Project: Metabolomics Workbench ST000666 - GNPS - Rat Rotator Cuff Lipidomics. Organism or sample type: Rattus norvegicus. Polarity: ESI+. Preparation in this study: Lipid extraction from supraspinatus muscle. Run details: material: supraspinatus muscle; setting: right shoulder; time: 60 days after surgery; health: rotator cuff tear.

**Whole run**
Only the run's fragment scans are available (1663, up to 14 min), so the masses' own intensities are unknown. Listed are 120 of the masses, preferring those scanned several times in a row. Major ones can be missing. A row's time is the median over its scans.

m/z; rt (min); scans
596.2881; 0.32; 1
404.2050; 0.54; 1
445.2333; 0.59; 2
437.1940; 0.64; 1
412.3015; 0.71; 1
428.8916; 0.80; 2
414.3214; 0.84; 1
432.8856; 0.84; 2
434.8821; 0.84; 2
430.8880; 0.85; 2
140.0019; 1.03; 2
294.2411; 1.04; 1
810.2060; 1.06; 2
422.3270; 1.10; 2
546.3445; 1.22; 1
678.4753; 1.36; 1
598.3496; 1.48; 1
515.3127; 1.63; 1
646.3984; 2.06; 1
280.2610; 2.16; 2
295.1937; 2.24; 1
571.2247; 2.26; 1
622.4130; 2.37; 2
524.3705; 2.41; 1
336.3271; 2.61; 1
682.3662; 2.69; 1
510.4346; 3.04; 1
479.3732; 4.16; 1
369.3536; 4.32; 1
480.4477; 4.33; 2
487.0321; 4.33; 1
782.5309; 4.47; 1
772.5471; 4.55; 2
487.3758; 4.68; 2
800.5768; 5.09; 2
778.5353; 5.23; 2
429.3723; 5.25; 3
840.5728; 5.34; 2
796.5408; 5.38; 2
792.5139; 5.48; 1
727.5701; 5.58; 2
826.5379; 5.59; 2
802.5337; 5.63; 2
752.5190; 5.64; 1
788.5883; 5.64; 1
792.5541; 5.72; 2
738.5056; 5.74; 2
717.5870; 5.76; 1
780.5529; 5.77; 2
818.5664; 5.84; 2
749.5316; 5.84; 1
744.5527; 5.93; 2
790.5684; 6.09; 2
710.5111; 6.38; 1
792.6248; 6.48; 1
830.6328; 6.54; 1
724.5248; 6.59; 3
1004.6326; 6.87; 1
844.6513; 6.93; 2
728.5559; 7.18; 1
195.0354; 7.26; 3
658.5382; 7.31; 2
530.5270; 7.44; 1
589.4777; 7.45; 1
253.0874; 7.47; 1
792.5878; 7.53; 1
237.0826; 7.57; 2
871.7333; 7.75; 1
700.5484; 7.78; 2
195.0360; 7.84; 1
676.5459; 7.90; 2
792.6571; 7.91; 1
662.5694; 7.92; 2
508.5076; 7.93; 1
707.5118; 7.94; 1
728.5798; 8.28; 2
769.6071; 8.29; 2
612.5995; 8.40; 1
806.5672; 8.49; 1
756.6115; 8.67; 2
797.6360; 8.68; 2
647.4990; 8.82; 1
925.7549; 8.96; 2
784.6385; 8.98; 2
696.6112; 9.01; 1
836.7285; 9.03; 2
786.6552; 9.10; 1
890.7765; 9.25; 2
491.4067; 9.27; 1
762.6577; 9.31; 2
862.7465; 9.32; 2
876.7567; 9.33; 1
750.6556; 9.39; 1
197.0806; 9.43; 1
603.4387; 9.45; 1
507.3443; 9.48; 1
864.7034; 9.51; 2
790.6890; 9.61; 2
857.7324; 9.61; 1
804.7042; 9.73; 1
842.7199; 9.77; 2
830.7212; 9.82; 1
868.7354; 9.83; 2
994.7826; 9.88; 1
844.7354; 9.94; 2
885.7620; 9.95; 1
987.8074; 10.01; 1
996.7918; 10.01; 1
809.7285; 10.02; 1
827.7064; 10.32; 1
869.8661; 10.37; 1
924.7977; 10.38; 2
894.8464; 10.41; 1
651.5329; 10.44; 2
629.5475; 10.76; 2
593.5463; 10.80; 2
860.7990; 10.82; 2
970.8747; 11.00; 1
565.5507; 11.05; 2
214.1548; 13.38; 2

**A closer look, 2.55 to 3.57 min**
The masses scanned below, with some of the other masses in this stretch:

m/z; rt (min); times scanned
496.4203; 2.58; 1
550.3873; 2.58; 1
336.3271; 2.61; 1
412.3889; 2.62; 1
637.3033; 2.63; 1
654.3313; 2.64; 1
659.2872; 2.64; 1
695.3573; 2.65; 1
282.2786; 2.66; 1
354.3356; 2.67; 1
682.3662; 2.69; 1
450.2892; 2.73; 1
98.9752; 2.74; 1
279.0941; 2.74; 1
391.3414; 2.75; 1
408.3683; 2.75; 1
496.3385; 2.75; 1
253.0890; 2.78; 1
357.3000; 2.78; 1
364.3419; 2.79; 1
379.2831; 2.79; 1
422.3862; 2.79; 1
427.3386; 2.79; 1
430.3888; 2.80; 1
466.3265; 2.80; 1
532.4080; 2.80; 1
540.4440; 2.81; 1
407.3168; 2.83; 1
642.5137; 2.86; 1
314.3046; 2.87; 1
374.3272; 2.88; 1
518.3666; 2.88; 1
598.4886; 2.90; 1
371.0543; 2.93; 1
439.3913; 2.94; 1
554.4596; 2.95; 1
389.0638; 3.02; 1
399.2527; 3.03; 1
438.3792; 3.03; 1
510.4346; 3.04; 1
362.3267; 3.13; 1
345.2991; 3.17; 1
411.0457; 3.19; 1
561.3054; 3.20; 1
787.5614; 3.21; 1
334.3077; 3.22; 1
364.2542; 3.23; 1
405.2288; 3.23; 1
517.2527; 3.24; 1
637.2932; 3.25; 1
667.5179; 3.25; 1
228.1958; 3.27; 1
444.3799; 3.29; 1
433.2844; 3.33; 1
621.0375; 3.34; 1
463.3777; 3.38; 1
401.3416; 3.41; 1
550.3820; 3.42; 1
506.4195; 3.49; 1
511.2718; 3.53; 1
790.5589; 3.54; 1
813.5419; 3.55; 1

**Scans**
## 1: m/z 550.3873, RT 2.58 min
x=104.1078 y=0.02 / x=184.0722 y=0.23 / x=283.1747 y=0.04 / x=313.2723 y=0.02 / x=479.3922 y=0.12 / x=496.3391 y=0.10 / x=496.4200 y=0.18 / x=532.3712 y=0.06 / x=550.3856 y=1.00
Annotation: Lipid: LPC 20:1 (C28H56NO7P, [M+H]+).
Assigned peaks: 104.1078 C5H14NO+; 184.0722 C5H15NO4P+; 313.2723 C19H37O3+; 496.3391 C24H51NO7P+ loss of C4H6; 550.3856 precursor

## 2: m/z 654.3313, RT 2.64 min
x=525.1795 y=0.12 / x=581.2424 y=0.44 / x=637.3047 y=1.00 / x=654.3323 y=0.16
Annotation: [M+NH4]+ of C33H50O8P2; best candidate, uncertain: CC(C)(C)c1ccc(OP2(=O)OCC3(CO2)COP(=O)(Oc2ccc(C(C)(C)C)cc2C(C)(C)C)OC3)c(C(C)(C)C)c1. Estimated probability 0.63.
Chance of each structure for C33H50O8P2 [M+NH4]+: 0.63 CC(C)(C)c1ccc(OP2(=O)OCC3(CO2)COP(=O)(Oc2ccc(C(C)(C)C)cc2C(C)(C)C)OC3)c(C(C)(C)C)c1; 0.37 not listed
Assigned peaks: 525.1795 C25H35O8P2+; 581.2424 C29H43O8P2+ loss of C4H11N; 637.3047 C33H51O8P2+ loss of NH3; 654.3323 precursor

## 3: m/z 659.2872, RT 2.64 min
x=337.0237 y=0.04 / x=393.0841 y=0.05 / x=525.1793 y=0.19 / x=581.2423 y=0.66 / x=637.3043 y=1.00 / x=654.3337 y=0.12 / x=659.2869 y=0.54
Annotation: Appears at about the same time as scan 2, and the two masses fit one molecule, C33H50O8P2, as [M+NH4]+ there and [M+Na]+ here. The ion is then C33H50NaO8P2+.

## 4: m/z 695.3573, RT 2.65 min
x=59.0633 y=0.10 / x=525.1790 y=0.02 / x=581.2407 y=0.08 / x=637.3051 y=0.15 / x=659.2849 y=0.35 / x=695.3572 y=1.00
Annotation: Ion formula probably C35H57N2O8P2+. Another ion of the same compound would help confirm this.

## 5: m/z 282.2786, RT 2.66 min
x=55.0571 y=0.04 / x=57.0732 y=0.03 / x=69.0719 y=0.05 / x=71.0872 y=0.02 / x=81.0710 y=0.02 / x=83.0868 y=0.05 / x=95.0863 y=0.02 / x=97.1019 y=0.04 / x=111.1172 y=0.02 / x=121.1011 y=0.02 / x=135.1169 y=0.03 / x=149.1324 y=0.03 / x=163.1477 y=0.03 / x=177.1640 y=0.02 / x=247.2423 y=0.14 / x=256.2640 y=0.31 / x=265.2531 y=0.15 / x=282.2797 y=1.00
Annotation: Probably FA 18:1 amide, C18H35NO, as [M+H]+. Estimated probability 0.74.
Assigned peaks: 95.0863 C7H11+; 97.1019 C7H13+; 111.1172 C8H15+; 121.1011 C9H13+; 135.1169 C10H15+; 149.1324 C11H17+; 247.2423 C18H31+ loss of H2O + NH3; 256.2640 C16H34NO+ loss of C2H2; 265.2531 C18H33O+ loss of NH3; 282.2797 precursor

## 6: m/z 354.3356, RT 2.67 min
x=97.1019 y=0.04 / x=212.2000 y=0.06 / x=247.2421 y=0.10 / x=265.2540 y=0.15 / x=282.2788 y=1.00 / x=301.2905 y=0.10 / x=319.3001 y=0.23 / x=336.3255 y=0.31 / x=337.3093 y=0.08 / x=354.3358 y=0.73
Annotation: The ion is C22H44NO2+. Estimated probability 0.99.
Assigned peaks: 97.1019 C7H13+; 212.2000 C13H26NO+; 282.2788 C18H36NO+ loss of C4H8O; 319.3001 C22H39O+ loss of H2O + NH3; 336.3255 C22H42NO+ loss of H2O; 337.3093 C22H41O2+ loss of NH3; 354.3358 precursor

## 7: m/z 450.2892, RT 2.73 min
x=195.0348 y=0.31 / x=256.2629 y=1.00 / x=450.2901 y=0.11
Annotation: Ion formula probably C28H37FN3O+.

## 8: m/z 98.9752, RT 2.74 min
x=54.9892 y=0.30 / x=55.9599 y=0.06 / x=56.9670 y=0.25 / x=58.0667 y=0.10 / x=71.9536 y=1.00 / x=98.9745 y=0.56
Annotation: Likely inorganic or metal-containing ion. Estimated probability 0.80.

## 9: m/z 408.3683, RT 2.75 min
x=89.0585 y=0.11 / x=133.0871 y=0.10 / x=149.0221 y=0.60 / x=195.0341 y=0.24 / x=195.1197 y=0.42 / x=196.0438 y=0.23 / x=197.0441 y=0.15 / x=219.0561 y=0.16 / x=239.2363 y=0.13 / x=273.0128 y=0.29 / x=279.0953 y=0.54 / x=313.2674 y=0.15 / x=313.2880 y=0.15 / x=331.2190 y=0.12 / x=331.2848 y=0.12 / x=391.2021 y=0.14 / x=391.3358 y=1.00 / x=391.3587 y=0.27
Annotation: Ion formula probably C22H50NO5+. A better scan would help confirm this. Much of the strong signal is not assigned to this ion.

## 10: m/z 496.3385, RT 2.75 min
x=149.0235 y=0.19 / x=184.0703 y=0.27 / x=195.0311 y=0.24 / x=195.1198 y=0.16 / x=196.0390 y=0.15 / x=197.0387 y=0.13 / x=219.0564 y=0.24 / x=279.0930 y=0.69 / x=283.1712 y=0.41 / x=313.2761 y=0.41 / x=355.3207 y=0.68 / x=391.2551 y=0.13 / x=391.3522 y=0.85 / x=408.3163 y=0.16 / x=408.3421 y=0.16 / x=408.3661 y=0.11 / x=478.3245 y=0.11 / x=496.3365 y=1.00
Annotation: Ion formula probably C24H51NO7P+.

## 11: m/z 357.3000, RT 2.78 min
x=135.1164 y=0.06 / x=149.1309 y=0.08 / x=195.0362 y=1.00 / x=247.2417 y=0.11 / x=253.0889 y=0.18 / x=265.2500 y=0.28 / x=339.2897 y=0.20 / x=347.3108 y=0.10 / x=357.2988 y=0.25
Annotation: The ion is C21H41O4+. A better scan would help confirm this. Much of the strong signal is not assigned to this ion.

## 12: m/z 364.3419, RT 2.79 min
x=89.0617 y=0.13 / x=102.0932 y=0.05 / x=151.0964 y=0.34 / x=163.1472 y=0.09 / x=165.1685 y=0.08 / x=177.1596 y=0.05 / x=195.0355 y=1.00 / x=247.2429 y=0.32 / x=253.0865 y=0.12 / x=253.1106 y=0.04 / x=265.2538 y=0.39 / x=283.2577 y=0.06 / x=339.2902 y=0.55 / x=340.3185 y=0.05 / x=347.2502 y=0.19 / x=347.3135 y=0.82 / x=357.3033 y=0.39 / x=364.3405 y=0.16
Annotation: Likely formula C20H42O4 ([M+NH4]+, ion C20H46NO4+). Much of the strong signal is not assigned to this ion.

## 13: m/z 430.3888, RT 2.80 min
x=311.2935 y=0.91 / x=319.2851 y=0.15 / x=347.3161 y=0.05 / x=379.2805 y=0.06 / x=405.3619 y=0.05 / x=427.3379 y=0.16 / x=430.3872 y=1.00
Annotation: Ranked ion formulas (unconfirmed): C25H52NO4+, score 0.57. Assuming C25H52NO4+: assigned ions: 347.3161 C20H43O4+, 319.2851 C18H39O4+, 311.2935 C20H39O2+. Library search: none.

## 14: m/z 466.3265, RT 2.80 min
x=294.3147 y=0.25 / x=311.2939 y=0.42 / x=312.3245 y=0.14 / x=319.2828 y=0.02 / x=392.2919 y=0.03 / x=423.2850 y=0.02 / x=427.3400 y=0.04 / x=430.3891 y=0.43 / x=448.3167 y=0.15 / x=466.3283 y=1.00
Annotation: The ion is C23H49NO6P+. Estimated probability 0.91.
Assigned peaks: 294.3147 C20H40N+; 311.2939 C20H39O2+; 312.3245 C20H42NO+; 392.2919 C20H43NO4P+ loss of C3H6O2; 423.2850 C21H44O6P+ loss of C2H5N; 448.3167 C23H47NO5P+ loss of H2O; 466.3283 precursor

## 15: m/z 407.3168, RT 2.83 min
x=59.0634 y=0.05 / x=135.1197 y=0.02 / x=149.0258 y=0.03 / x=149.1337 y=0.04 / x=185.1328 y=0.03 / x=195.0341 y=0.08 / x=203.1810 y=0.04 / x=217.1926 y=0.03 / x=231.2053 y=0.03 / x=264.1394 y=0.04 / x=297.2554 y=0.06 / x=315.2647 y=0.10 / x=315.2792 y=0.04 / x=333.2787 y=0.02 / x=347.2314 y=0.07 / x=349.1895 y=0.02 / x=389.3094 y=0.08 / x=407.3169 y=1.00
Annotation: No confident formula. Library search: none.

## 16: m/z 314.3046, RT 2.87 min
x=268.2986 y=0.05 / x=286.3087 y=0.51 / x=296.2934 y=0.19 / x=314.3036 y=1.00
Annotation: Likely formula C19H39NO2 ([M+H]+, ion C19H40NO2+). Estimated probability 0.82.
Assigned peaks: 268.2986 C18H38N+ loss of CH2O2; 286.3087 C18H40NO+ loss of CO; 296.2934 C19H38NO+ loss of H2O; 314.3036 precursor

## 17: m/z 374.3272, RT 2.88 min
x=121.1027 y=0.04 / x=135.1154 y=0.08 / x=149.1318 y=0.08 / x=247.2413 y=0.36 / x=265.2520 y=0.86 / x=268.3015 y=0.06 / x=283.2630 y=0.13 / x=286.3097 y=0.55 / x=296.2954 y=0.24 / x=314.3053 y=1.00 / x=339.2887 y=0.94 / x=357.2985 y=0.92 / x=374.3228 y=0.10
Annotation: The ion is C21H44NO4+. Estimated probability 1.00.
Assigned peaks: 149.1318 C11H17+; 247.2413 C18H31+; 265.2520 C18H33O+; 283.2630 C18H35O2+ loss of C3H9NO2; 286.3097 C18H40NO+ loss of C3H4O3; 296.2954 C19H38NO+ loss of C2H6O3; 314.3053 C19H40NO2+ loss of C2H4O2; 339.2887 C21H39O3+ loss of H2O + NH3; 357.2985 C21H41O4+ loss of NH3; 374.3228 precursor

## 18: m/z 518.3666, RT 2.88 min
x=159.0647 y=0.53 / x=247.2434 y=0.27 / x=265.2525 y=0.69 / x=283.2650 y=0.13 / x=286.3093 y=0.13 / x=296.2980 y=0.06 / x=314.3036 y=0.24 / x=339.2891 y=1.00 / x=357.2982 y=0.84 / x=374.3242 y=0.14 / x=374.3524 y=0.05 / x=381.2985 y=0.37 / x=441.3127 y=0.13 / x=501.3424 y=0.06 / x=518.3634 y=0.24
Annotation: Ion formula probably C27H52NO8+. Estimated probability 0.86.
Assigned peaks: 159.0647 C7H11O4+; 265.2525 C18H33O+; 286.3093 C18H40NO+; 314.3036 C19H40NO2+; 339.2891 C21H39O3+; 357.2982 C21H41O4+; 374.3242 C21H44NO4+; 381.2985 C23H41O4+; 501.3424 C27H49O8+ loss of NH3; 518.3634 precursor

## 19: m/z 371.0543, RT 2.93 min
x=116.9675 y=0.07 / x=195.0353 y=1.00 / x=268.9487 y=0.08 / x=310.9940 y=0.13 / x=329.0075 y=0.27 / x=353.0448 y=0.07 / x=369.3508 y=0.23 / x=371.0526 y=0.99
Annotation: Likely metal adduct ion. A better scan would help confirm this. Estimated probability 0.70.

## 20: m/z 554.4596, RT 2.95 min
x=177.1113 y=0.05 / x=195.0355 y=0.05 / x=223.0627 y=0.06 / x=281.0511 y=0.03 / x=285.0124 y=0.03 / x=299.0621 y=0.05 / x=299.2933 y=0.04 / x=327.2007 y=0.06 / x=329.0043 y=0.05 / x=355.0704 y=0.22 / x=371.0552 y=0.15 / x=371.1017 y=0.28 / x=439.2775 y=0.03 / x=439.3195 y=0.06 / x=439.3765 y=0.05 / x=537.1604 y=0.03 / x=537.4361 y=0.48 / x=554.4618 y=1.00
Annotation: Likely formula C29H60O8 ([M+NH4]+, ion C29H64NO8+).

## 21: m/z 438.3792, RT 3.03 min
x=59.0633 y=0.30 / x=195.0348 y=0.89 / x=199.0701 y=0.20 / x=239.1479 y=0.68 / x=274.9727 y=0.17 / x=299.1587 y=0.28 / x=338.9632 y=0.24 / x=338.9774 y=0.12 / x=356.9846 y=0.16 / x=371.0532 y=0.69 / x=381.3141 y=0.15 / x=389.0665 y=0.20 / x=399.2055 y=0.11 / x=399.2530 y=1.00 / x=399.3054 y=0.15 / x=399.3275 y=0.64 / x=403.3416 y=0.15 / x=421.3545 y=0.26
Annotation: Ion formula probably C23H52NO6+. The call may need more than this one scan. Much of the strong signal is not assigned to this ion.

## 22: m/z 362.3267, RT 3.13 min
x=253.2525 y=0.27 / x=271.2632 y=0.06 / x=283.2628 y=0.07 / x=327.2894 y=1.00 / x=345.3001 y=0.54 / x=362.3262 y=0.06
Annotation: Probably MG 17:0, C20H40O4, as [M+NH4]+. Estimated probability 0.83.
Assigned peaks: 253.2525 C17H33O+; 271.2632 C17H35O2+ loss of C3H9NO2; 283.2628 C18H35O2+; 327.2894 C20H39O3+ loss of H2O + NH3; 345.3001 C20H41O4+ loss of NH3; 362.3262 precursor

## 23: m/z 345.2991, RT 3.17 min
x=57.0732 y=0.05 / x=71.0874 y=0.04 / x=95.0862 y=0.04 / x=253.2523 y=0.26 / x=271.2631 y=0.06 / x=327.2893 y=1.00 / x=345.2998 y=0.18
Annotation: Elutes with scan 22, and the two masses fit one molecule, C20H40O4, as [M+NH4]+ there and [M+H]+ here. The ion is then C20H41O4+.
Assigned peaks: 95.0862 C7H11+; 253.2523 C17H33O+ loss of C3H8O3; 271.2631 C17H35O2+ loss of C3H6O2; 327.2893 C20H39O3+ loss of H2O; 345.2998 precursor

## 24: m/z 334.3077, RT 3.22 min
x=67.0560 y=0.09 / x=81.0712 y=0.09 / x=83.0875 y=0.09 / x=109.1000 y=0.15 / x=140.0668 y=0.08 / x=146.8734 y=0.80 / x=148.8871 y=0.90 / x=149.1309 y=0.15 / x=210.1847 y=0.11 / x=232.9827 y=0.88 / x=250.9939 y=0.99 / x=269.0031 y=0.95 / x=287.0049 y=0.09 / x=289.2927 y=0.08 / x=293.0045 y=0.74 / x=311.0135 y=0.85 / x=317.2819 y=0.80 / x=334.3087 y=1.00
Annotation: Ion formula probably C22H40NO+. Much of the strong signal is not assigned to this ion.

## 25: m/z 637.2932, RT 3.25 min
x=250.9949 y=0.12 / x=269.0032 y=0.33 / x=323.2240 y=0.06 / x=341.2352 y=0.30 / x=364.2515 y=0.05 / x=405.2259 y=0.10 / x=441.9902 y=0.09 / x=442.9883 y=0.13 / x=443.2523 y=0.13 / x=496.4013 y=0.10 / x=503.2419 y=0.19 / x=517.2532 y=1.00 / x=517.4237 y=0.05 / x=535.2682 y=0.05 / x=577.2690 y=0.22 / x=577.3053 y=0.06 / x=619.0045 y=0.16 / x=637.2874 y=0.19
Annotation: The ion is C34H46NaO10+. A better scan would help confirm this.

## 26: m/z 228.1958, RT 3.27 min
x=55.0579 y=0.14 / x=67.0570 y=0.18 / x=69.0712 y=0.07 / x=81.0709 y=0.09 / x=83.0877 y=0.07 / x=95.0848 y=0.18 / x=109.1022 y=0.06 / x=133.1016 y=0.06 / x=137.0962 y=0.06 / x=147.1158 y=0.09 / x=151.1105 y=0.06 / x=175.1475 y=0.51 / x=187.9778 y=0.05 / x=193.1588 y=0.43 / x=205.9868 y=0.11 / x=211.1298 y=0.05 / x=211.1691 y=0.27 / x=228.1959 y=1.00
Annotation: The ion is C13H26NO2+. Estimated probability 1.00.
Assigned peaks: 95.0848 C7H11+; 133.1016 C10H13+; 147.1158 C11H15+; 175.1475 C13H19+ loss of 2 H2O + NH3; 193.1588 C13H21O+ loss of H2O + NH3; 211.1691 C13H23O2+ loss of NH3; 228.1959 precursor

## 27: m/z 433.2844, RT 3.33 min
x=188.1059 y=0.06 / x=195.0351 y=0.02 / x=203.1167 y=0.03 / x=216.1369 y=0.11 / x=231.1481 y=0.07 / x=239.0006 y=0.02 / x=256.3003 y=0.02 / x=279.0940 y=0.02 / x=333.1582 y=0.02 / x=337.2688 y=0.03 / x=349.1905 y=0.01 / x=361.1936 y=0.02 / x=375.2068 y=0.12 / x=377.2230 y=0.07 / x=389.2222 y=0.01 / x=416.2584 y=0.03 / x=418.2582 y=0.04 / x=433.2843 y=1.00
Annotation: [M+H]+ of C28H36N2O2; best candidate, uncertain: CCOc1ccc2c(c1)C(C)=CC(C)(C)N2c1cc(OCC)cc2c1NC(C)(C)C=C2C. Estimated probability 0.69.
Chance of each structure for C28H36N2O2 [M+H]+: 0.69 CCOc1ccc2c(c1)C(C)=CC(C)(C)N2c1cc(OCC)cc2c1NC(C)(C)C=C2C; 0.31 not listed
Assigned peaks: 188.1059 C12H14NO+; 203.1167 C12H15N2O+; 216.1369 C14H18NO+; 231.1481 C14H19N2O+; 333.1582 C21H21N2O2+; 349.1905 C22H25N2O2+ loss of C6H12; 375.2068 C24H27N2O2+ loss of C4H10; 377.2230 C24H29N2O2+ loss of C4H8; 389.2222 C25H29N2O2+ loss of C3H8; 416.2584 C28H34NO2+ loss of NH3; 433.2843 precursor

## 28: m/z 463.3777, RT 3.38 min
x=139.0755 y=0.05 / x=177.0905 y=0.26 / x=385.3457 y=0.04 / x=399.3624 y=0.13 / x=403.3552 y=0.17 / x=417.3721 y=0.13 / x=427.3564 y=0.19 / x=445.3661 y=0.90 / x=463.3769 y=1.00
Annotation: Likely formula C29H50O4 ([M+H]+, ion C29H51O4+). Estimated probability 0.87.
Chance of each structure for C29H50O4 [M+H]+: 0.12 CC1=C(C)C(=O)C2(CCC(C)(O)CCCC(C)CCCC(C)CCCC(C)C)OC2(C)C1=O; 0.11 Alpha-Tocospiro A, CC(=O)C1(O)C(C)=C(C)C(=O)C12CCC(C)(CCCC(C)CCCC(C)CCCC(C)C)O2; 0.11 CC1=C(CCC(C)(O)CCCC(C)CCCC(C)CCCC(C)C)C(=O)C2(C)OC2(C)C1=O; 0.05 CC(=O)C12OC(C)(CCCC(C)CCCC(C)CCCC(C)C)CCC1(O)C(=O)C(C)=C2C; 0.03 CC1=C2CCC(C)(CCCC(C)CCCC(C)CCCC(C)C)OC23OC3(C)C(C)(O)C1=O; 0.58 not listed
Assigned peaks: 139.0755 C8H11O2+; 177.0905 C11H13O2+; 385.3457 C27H45O+ loss of C2H6O3; 399.3624 C28H47O+ loss of CH2O2 + H2O; 403.3552 C27H47O2+ loss of C2H4O2; 417.3721 C28H49O2+ loss of CH2O2; 427.3564 C29H47O2+ loss of 2 H2O; 445.3661 C29H49O3+ loss of H2O; 463.3769 precursor

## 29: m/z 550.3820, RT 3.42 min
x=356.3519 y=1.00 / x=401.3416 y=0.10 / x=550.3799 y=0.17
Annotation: Ranked ion formulas (unconfirmed): C30H52N3O6+, score 0.44. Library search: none.

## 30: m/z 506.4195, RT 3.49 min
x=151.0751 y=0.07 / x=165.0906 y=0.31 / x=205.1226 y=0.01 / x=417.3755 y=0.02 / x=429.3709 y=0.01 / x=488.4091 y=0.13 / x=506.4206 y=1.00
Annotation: Ion formula probably C31H56NO4+. Estimated probability 0.59.
Assigned peaks: 151.0751 C9H11O2+; 165.0906 C10H13O2+; 205.1226 C13H17O2+; 429.3709 C29H49O2+ loss of C2H7NO2; 488.4091 C31H54NO3+ loss of H2O; 506.4206 precursor

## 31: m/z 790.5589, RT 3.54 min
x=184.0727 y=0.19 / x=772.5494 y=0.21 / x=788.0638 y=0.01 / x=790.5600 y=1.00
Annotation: Ion formula probably C42H81NO10P+. Estimated probability 0.90.
Assigned peaks: 184.0727 C5H15NO4P+; 772.5494 C42H79NO9P+ loss of H2O; 790.5600 precursor

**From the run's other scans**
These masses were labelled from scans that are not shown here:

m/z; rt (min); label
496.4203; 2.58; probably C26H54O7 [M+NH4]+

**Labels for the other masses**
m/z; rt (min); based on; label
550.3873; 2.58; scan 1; LPC 20:1, C28H56NO7P [M+H]+
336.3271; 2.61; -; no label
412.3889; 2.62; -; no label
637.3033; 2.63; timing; probably [M+H]+ of the molecule that gives 654.3313 (C33H50O8P2), usually a lab contaminant
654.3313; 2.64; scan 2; tentatively CC(C)(C)c1ccc(OP2(=O)OCC3(CO2)COP(=O)(Oc2ccc(C(C)(C)C)cc2C(C)(C)C)OC3)c(C(C)(C)C)c1, C33H50O8P2 [M+NH4]+, usually a lab contaminant
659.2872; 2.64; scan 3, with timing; probably [M+Na]+ of the molecule that gives 654.3313 (C33H50O8P2), usually a lab contaminant
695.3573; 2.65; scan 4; tentatively C35H57N2O8P2+
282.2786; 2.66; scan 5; likely FA 18:1 amide, C18H35NO [M+H]+, usually a lab contaminant
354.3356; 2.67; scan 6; C22H44NO2+
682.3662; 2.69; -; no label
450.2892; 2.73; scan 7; tentatively C28H37FN3O+
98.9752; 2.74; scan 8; probably an inorganic or metal-containing ion
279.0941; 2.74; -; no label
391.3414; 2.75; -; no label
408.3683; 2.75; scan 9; tentatively C22H50NO5+ (the spectrum may be mixed)
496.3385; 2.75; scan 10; tentatively C24H51NO7P+
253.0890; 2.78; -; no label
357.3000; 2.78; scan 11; probably C21H41O4+ (the spectrum may be mixed)
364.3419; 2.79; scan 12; probably C20H42O4 [M+NH4]+ (the spectrum may be mixed)
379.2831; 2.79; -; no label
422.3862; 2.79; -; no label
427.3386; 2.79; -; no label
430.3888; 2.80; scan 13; no label
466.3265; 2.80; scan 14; C23H49NO6P+
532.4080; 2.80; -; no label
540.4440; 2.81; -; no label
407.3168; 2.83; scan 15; no label
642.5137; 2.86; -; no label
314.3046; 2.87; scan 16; probably C19H39NO2 [M+H]+
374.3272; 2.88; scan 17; C21H44NO4+
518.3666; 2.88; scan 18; tentatively C27H52NO8+
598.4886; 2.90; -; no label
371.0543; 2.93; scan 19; probably a metal adduct ion
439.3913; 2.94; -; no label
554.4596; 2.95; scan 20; probably C29H60O8 [M+NH4]+
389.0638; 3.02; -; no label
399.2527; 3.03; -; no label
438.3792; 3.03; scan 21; tentatively C23H52NO6+ (the spectrum may be mixed)
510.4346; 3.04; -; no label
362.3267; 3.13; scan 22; likely MG 17:0, C20H40O4 [M+NH4]+
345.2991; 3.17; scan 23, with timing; probably [M+H]+ of the molecule that gives 362.3267 (likely MG 17:0)
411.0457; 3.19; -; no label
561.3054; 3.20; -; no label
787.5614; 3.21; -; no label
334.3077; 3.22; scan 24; tentatively C22H40NO+ (the spectrum may be mixed)
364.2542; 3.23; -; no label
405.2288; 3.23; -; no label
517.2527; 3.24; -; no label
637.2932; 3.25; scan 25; probably C34H46NaO10+
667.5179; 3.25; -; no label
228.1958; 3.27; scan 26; C13H26NO2+
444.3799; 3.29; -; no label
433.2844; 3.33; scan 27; tentatively CCOc1ccc2c(c1)C(C)=CC(C)(C)N2c1cc(OCC)cc2c1NC(C)(C)C=C2C, C28H36N2O2 [M+H]+, usually a lab contaminant
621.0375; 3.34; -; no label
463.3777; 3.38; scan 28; probably C29H50O4 [M+H]+
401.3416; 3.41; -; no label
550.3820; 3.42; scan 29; no label
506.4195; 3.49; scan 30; tentatively C31H56NO4+
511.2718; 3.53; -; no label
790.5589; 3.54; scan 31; tentatively C42H81NO10P+
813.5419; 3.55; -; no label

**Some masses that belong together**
- At 2.64 min, 3 masses probably come from one molecule, tentatively CC(C)(C)c1ccc(OP2(=O)OCC3(CO2)COP(=O)(Oc2ccc(C(C)(C)C)cc2C(C)(C)C)OC3)c(C(C)(C)C)c1 (C33H50O8P2), usually a lab contaminant: 654.3313 [M+NH4]+, 637.3033 [M+H]+ and 659.2872 [M+Na]+.
- At 3.13 min, 2 masses probably come from one molecule, likely MG 17:0 (C20H40O4): 362.3267 [M+NH4]+ and 345.2991 [M+H]+.